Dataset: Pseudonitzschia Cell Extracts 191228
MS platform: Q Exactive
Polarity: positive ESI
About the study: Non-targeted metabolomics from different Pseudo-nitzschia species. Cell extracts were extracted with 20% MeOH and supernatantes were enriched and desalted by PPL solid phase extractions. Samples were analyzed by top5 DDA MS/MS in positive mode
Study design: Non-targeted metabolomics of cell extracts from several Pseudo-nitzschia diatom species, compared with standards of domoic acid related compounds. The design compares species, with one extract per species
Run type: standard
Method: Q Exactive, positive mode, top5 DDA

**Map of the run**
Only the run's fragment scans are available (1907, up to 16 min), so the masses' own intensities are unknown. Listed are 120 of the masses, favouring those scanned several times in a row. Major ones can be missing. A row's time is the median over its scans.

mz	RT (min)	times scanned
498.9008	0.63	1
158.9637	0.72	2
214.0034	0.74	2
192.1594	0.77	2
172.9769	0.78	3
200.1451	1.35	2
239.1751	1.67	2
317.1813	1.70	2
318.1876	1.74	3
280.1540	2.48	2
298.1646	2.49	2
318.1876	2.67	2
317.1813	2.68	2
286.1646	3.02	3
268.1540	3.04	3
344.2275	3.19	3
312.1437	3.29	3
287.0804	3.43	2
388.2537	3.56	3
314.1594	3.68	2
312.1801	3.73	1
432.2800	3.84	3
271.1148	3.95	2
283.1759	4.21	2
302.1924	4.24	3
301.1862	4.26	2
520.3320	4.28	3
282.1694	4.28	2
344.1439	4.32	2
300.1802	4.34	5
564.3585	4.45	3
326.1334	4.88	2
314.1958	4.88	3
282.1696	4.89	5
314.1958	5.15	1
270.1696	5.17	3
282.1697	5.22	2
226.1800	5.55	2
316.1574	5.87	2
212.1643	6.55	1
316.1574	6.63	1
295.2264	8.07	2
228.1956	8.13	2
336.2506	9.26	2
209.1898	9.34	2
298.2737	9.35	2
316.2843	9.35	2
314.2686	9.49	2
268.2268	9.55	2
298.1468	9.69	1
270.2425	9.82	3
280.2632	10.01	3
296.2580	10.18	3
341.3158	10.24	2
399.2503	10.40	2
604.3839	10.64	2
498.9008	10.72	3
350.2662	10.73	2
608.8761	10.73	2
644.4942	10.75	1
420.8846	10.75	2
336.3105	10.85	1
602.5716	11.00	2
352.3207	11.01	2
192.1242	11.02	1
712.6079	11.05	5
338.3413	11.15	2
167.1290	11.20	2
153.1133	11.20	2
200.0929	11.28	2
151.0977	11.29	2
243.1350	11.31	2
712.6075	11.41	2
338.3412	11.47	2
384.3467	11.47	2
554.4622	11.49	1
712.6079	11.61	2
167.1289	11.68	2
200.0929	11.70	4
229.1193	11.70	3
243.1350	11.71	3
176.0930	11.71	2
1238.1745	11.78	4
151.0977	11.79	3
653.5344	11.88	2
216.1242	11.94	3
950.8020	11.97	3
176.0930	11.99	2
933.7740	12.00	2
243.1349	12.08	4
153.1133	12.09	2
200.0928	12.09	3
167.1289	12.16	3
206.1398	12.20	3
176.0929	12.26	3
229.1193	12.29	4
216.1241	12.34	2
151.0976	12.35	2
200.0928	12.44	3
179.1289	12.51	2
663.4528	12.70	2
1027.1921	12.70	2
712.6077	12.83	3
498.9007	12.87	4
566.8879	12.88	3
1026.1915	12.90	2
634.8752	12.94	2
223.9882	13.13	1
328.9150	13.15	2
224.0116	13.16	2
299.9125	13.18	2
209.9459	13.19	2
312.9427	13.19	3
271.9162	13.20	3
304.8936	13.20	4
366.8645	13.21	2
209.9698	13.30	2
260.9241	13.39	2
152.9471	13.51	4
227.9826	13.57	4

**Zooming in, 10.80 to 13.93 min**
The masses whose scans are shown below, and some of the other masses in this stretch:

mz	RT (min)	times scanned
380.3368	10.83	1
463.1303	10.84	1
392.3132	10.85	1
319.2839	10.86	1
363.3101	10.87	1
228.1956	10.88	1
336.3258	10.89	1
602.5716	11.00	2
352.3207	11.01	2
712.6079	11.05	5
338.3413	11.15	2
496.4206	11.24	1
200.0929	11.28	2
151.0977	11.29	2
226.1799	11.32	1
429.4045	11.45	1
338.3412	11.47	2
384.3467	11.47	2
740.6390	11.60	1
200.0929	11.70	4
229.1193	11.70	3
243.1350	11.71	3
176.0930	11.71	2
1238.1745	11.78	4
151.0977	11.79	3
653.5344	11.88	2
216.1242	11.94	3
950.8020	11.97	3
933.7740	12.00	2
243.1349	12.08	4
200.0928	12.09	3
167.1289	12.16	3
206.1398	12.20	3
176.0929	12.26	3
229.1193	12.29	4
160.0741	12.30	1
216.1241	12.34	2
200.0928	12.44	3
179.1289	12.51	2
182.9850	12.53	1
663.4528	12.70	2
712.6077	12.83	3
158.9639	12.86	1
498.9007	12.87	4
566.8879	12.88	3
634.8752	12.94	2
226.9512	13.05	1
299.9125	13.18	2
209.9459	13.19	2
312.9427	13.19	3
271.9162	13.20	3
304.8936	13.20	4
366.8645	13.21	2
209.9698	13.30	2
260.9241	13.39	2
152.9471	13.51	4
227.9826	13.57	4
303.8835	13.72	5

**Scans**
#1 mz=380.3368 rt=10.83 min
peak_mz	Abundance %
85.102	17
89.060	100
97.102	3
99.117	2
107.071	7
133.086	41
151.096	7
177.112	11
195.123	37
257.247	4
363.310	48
Likely 3,6,9,12-Tetraoxatetracosan-1-ol, CCCCCCCCCCCCOCCOCCOCCOCCO or a close isomer (C20H42O5, [M+NH4]+). Class: Organooxygen compounds.
Peak assignments: m/z 85.102 C6H13+ | m/z 107.071 C4H11O3+ | m/z 151.096 C6H15O4+ | m/z 195.123 C8H19O5+ | m/z 363.310 C20H43O5+ (loss of NH3)

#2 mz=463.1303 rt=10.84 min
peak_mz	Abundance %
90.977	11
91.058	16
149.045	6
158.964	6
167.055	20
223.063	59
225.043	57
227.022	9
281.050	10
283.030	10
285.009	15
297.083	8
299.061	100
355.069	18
Likely siloxane background ion.

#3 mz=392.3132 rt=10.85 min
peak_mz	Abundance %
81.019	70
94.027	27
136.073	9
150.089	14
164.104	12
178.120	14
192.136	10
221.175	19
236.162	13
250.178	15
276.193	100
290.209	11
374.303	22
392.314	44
Best ion formula, uncertain: C22H43NNaO3+.
Peak assignments: m/z 94.027 C3H5NNaO+ | m/z 136.073 C6H11NNaO+ | m/z 150.089 C7H13NNaO+ | m/z 164.104 C8H15NNaO+ | m/z 178.120 C9H17NNaO+ | m/z 192.136 C10H19NNaO+ | m/z 236.162 C12H23NNaO2+ | m/z 250.178 C13H25NNaO2+ | m/z 276.193 C15H27NNaO2+ | m/z 374.303 C22H41NNaO2+ (loss of H2O) | m/z 392.314 C22H43NNaO3+ (precursor)

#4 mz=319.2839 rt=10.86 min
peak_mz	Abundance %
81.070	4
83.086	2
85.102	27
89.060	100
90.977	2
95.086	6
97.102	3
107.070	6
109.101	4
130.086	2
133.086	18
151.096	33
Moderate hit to Triethylene Glycol Monododecyl Ether, CCCCCCCCCCCCOCCOCCOCCO; C18H38O4 as [M+H]+. The formula is firmer than the structure. Chain isomers are possible.
Peak assignments: m/z 85.102 C6H13+ | m/z 97.102 C7H13+ | m/z 107.070 C4H11O3+ | m/z 151.096 C6H15O4+

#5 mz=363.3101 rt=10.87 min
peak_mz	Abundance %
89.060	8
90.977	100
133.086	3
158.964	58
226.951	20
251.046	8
Comes out with scan 1, and the two masses fit one molecule, C20H42O5, as [M+NH4]+ there and [M+H]+ here. So this ion is probably C20H43O5+.

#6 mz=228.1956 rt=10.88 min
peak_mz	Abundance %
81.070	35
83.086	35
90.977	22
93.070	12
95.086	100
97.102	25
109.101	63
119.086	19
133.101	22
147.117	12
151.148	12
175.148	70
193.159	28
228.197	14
Composition C13H26NO2+; not identified further. Class: Fatty Acyls.
Peak assignments: m/z 81.070 C6H9+ | m/z 83.086 C6H11+ | m/z 93.070 C7H9+ | m/z 95.086 C7H11+ | m/z 97.102 C7H13+ | m/z 109.101 C8H13+ | m/z 119.086 C9H11+ | m/z 133.101 C10H13+ | m/z 147.117 C11H15+ | m/z 151.148 C11H19+ (loss of C2H7NO2) | m/z 175.148 C13H19+ (loss of 2 H2O + NH3) | m/z 193.159 C13H21O+ (loss of H2O + NH3) | m/z 228.197 C13H26NO2+ (precursor)

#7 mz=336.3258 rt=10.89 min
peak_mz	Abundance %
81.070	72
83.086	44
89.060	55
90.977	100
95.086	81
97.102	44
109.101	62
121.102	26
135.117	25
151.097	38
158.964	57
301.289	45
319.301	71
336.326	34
Composition C22H42NO+; not identified further.
Peak assignments: m/z 81.070 C6H9+ | m/z 83.086 C6H11+ | m/z 95.086 C7H11+ | m/z 97.102 C7H13+ | m/z 109.101 C8H13+ | m/z 121.102 C9H13+ | m/z 135.117 C10H15+ | m/z 319.301 C22H39O+ (loss of NH3) | m/z 336.326 C22H42NO+ (precursor)

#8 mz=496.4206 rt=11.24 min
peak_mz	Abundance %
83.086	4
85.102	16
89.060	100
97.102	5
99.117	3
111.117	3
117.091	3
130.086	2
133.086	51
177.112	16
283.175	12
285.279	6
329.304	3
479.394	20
[M+NH4]+ of C26H54O7; a weak lead is 3,6,9,12,15,18-Hexaoxadotriacontan-1-ol, CCCCCCCCCCCCCCOCCOCCOCCOCCOCCOCCO or something close to it. Class: Organooxygen compounds.
Peak assignments: m/z 85.102 C6H13+ | m/z 97.102 C7H13+ | m/z 283.175 C12H27O7+ | m/z 479.394 C26H55O7+ (loss of NH3)

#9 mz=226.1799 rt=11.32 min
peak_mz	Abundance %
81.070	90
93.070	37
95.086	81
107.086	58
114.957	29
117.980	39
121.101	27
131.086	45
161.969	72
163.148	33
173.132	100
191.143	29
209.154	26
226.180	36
Best ion formula, uncertain: C13H24NO2+.
Peak assignments: m/z 81.070 C6H9+ | m/z 93.070 C7H9+ | m/z 95.086 C7H11+ | m/z 107.086 C8H11+ | m/z 121.101 C9H13+ | m/z 131.086 C10H11+ | m/z 163.148 C12H19+ (loss of CH5NO2) | m/z 173.132 C13H17+ (loss of 2 H2O + NH3) | m/z 191.143 C13H19O+ (loss of H2O + NH3) | m/z 209.154 C13H21O2+ (loss of NH3) | m/z 226.180 C13H24NO2+ (precursor)

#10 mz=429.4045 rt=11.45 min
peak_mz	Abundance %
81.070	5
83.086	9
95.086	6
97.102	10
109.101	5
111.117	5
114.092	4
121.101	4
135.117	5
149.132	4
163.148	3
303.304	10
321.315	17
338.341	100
Best ion formula, uncertain: C25H53N2O3+.
Peak assignments: m/z 81.070 C6H9+ | m/z 83.086 C6H11+ | m/z 95.086 C7H11+ | m/z 97.102 C7H13+ | m/z 109.101 C8H13+ | m/z 111.117 C8H15+ | m/z 121.101 C9H13+ | m/z 135.117 C10H15+ | m/z 303.304 C22H39+ | m/z 321.315 C22H41O+ | m/z 338.341 C22H44NO+ (loss of C3H9NO2)

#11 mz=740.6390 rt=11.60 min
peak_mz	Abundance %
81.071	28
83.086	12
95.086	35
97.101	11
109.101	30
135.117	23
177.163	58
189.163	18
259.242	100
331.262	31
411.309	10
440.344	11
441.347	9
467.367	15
Best ion formula, uncertain: C44H86NO7+.
Peak assignments: m/z 81.071 C6H9+ | m/z 83.086 C6H11+ | m/z 95.086 C7H11+ | m/z 97.101 C7H13+ | m/z 109.101 C8H13+ | m/z 135.117 C10H15+ | m/z 177.163 C13H21+ | m/z 189.163 C14H21+ | m/z 259.242 C19H31+

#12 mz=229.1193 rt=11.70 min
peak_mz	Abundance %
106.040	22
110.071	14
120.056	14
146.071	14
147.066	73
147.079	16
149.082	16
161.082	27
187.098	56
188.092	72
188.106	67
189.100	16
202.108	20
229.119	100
Best ion formula, uncertain: C11H13N6+.
Peak assignments: m/z 106.040 C5H4N3+ | m/z 110.071 C5H8N3+ | m/z 120.056 C6H6N3+ | m/z 146.071 C8H8N3+ (loss of C3H5N3) | m/z 147.066 C7H7N4+ (loss of C4H6N2) | m/z 147.079 C8H9N3+• | m/z 149.082 C7H9N4+ (loss of C4H4N2) | m/z 161.082 C8H9N4+ (loss of C3H4N2) | m/z 187.098 C10H11N4+ (loss of CH2N2) | m/z 188.106 C10H12N4+• | m/z 202.108 C10H12N5+ (loss of HCN) | m/z 229.119 C11H13N6+ (precursor)

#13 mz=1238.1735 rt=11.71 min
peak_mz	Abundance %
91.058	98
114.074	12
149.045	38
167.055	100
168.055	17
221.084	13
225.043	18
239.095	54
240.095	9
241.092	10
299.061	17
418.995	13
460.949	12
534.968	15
Likely siloxane background ion.

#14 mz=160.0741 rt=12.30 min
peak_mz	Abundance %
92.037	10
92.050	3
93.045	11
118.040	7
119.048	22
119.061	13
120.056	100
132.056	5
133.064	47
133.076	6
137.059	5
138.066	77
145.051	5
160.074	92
Losses from the precursor: HCN to 133.064.

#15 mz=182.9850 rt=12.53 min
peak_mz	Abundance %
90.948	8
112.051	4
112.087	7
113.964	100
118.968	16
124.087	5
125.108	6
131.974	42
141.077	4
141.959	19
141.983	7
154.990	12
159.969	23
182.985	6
Losses from the precursor: CO to 154.990.

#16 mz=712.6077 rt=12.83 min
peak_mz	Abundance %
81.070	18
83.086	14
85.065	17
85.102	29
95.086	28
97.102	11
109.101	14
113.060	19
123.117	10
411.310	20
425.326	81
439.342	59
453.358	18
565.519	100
Best ion formula, uncertain: C42H82NO7+.
Peak assignments: m/z 81.070 C6H9+ | m/z 83.086 C6H11+ | m/z 85.065 C5H9O+ | m/z 85.102 C6H13+ | m/z 95.086 C7H11+ | m/z 97.102 C7H13+ | m/z 109.101 C8H13+ | m/z 113.060 C6H9O2+ | m/z 123.117 C9H15+ | m/z 425.326 C25H45O5+ | m/z 439.342 C26H47O5+ | m/z 453.358 C27H49O5+ | m/z 565.519 C36H69O4+

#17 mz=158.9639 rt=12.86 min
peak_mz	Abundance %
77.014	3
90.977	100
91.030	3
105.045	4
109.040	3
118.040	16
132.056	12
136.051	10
Unassigned.

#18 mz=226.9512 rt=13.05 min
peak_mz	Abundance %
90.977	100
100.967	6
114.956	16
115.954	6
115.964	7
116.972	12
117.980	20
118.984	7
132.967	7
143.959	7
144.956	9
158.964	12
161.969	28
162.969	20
Likely salt cluster ion.

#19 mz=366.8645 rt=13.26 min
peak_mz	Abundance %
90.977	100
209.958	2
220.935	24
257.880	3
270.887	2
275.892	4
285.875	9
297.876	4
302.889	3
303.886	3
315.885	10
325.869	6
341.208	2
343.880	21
Likely inorganic or metal-containing ion.

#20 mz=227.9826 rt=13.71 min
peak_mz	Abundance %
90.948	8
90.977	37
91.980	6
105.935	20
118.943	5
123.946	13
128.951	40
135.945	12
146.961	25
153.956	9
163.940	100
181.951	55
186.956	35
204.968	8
Likely inorganic or metal-containing ion.

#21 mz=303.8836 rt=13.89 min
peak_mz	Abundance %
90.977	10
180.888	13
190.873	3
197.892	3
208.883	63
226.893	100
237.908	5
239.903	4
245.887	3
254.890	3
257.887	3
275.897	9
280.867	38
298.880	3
Likely inorganic or metal-containing ion.

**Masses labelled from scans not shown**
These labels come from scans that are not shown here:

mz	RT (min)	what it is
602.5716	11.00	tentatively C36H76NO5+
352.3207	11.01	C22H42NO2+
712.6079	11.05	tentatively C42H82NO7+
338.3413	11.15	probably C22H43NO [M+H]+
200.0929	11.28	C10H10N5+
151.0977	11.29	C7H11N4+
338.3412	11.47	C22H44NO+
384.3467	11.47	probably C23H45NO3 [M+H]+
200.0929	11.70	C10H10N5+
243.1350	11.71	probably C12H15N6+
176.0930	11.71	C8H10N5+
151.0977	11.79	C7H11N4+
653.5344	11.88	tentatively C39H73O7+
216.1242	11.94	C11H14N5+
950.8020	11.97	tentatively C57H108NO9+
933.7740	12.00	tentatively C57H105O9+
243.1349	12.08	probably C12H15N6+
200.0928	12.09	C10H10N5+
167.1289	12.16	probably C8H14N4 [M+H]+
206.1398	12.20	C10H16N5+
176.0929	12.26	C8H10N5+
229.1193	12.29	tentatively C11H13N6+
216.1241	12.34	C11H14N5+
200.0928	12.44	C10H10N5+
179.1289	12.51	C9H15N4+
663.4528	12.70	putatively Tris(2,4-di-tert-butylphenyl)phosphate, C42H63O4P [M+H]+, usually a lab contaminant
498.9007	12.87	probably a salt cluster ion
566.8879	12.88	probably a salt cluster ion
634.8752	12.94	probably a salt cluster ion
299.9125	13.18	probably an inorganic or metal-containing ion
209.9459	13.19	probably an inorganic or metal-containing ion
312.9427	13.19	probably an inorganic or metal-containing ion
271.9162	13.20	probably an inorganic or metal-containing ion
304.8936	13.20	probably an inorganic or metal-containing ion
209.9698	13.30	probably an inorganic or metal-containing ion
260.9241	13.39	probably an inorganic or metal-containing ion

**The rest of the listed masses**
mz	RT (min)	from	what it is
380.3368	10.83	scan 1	likely 3,6,9,12-Tetraoxatetracosan-1-ol or an isomer, C20H42O5 [M+NH4]+, usually a lab contaminant
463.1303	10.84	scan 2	probably a siloxane background ion
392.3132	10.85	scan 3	tentatively C22H43NNaO3+
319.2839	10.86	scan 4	tentatively Triethylene Glycol Monododecyl Ether or an isomer, C18H38O4 [M+H]+, usually a lab contaminant
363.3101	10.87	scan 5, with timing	probably [M+H]+ of the molecule that gives 380.3368 (likely 3,6,9,12-Tetraoxatetracosan-1-ol or an isomer), usually a lab contaminant
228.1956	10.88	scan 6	C13H26NO2+
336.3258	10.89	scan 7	C22H42NO+
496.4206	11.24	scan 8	tentatively 3,6,9,12,15,18-Hexaoxadotriacontan-1-ol or an isomer, C26H54O7 [M+NH4]+, usually a lab contaminant
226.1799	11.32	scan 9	tentatively C13H24NO2+
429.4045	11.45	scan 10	tentatively C25H53N2O3+
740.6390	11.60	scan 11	tentatively C44H86NO7+
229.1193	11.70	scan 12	tentatively C11H13N6+
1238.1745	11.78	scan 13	probably a siloxane background ion
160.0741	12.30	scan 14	unlabelled
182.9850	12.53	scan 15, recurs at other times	unlabelled (perhaps background, or a peak's tail)
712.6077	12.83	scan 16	tentatively C42H82NO7+
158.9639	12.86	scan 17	unlabelled
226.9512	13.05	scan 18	probably a salt cluster ion
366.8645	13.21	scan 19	probably an inorganic or metal-containing ion
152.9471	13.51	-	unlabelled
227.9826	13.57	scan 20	probably an inorganic or metal-containing ion
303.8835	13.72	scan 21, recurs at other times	probably an inorganic or metal-containing ion (perhaps background, or a peak's tail)

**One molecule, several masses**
- At 10.83 min, 2 masses probably come from one molecule, likely 3,6,9,12-Tetraoxatetracosan-1-ol or an isomer (C20H42O5), usually a lab contaminant: 380.3368 [M+NH4]+ and 363.3101 [M+H]+.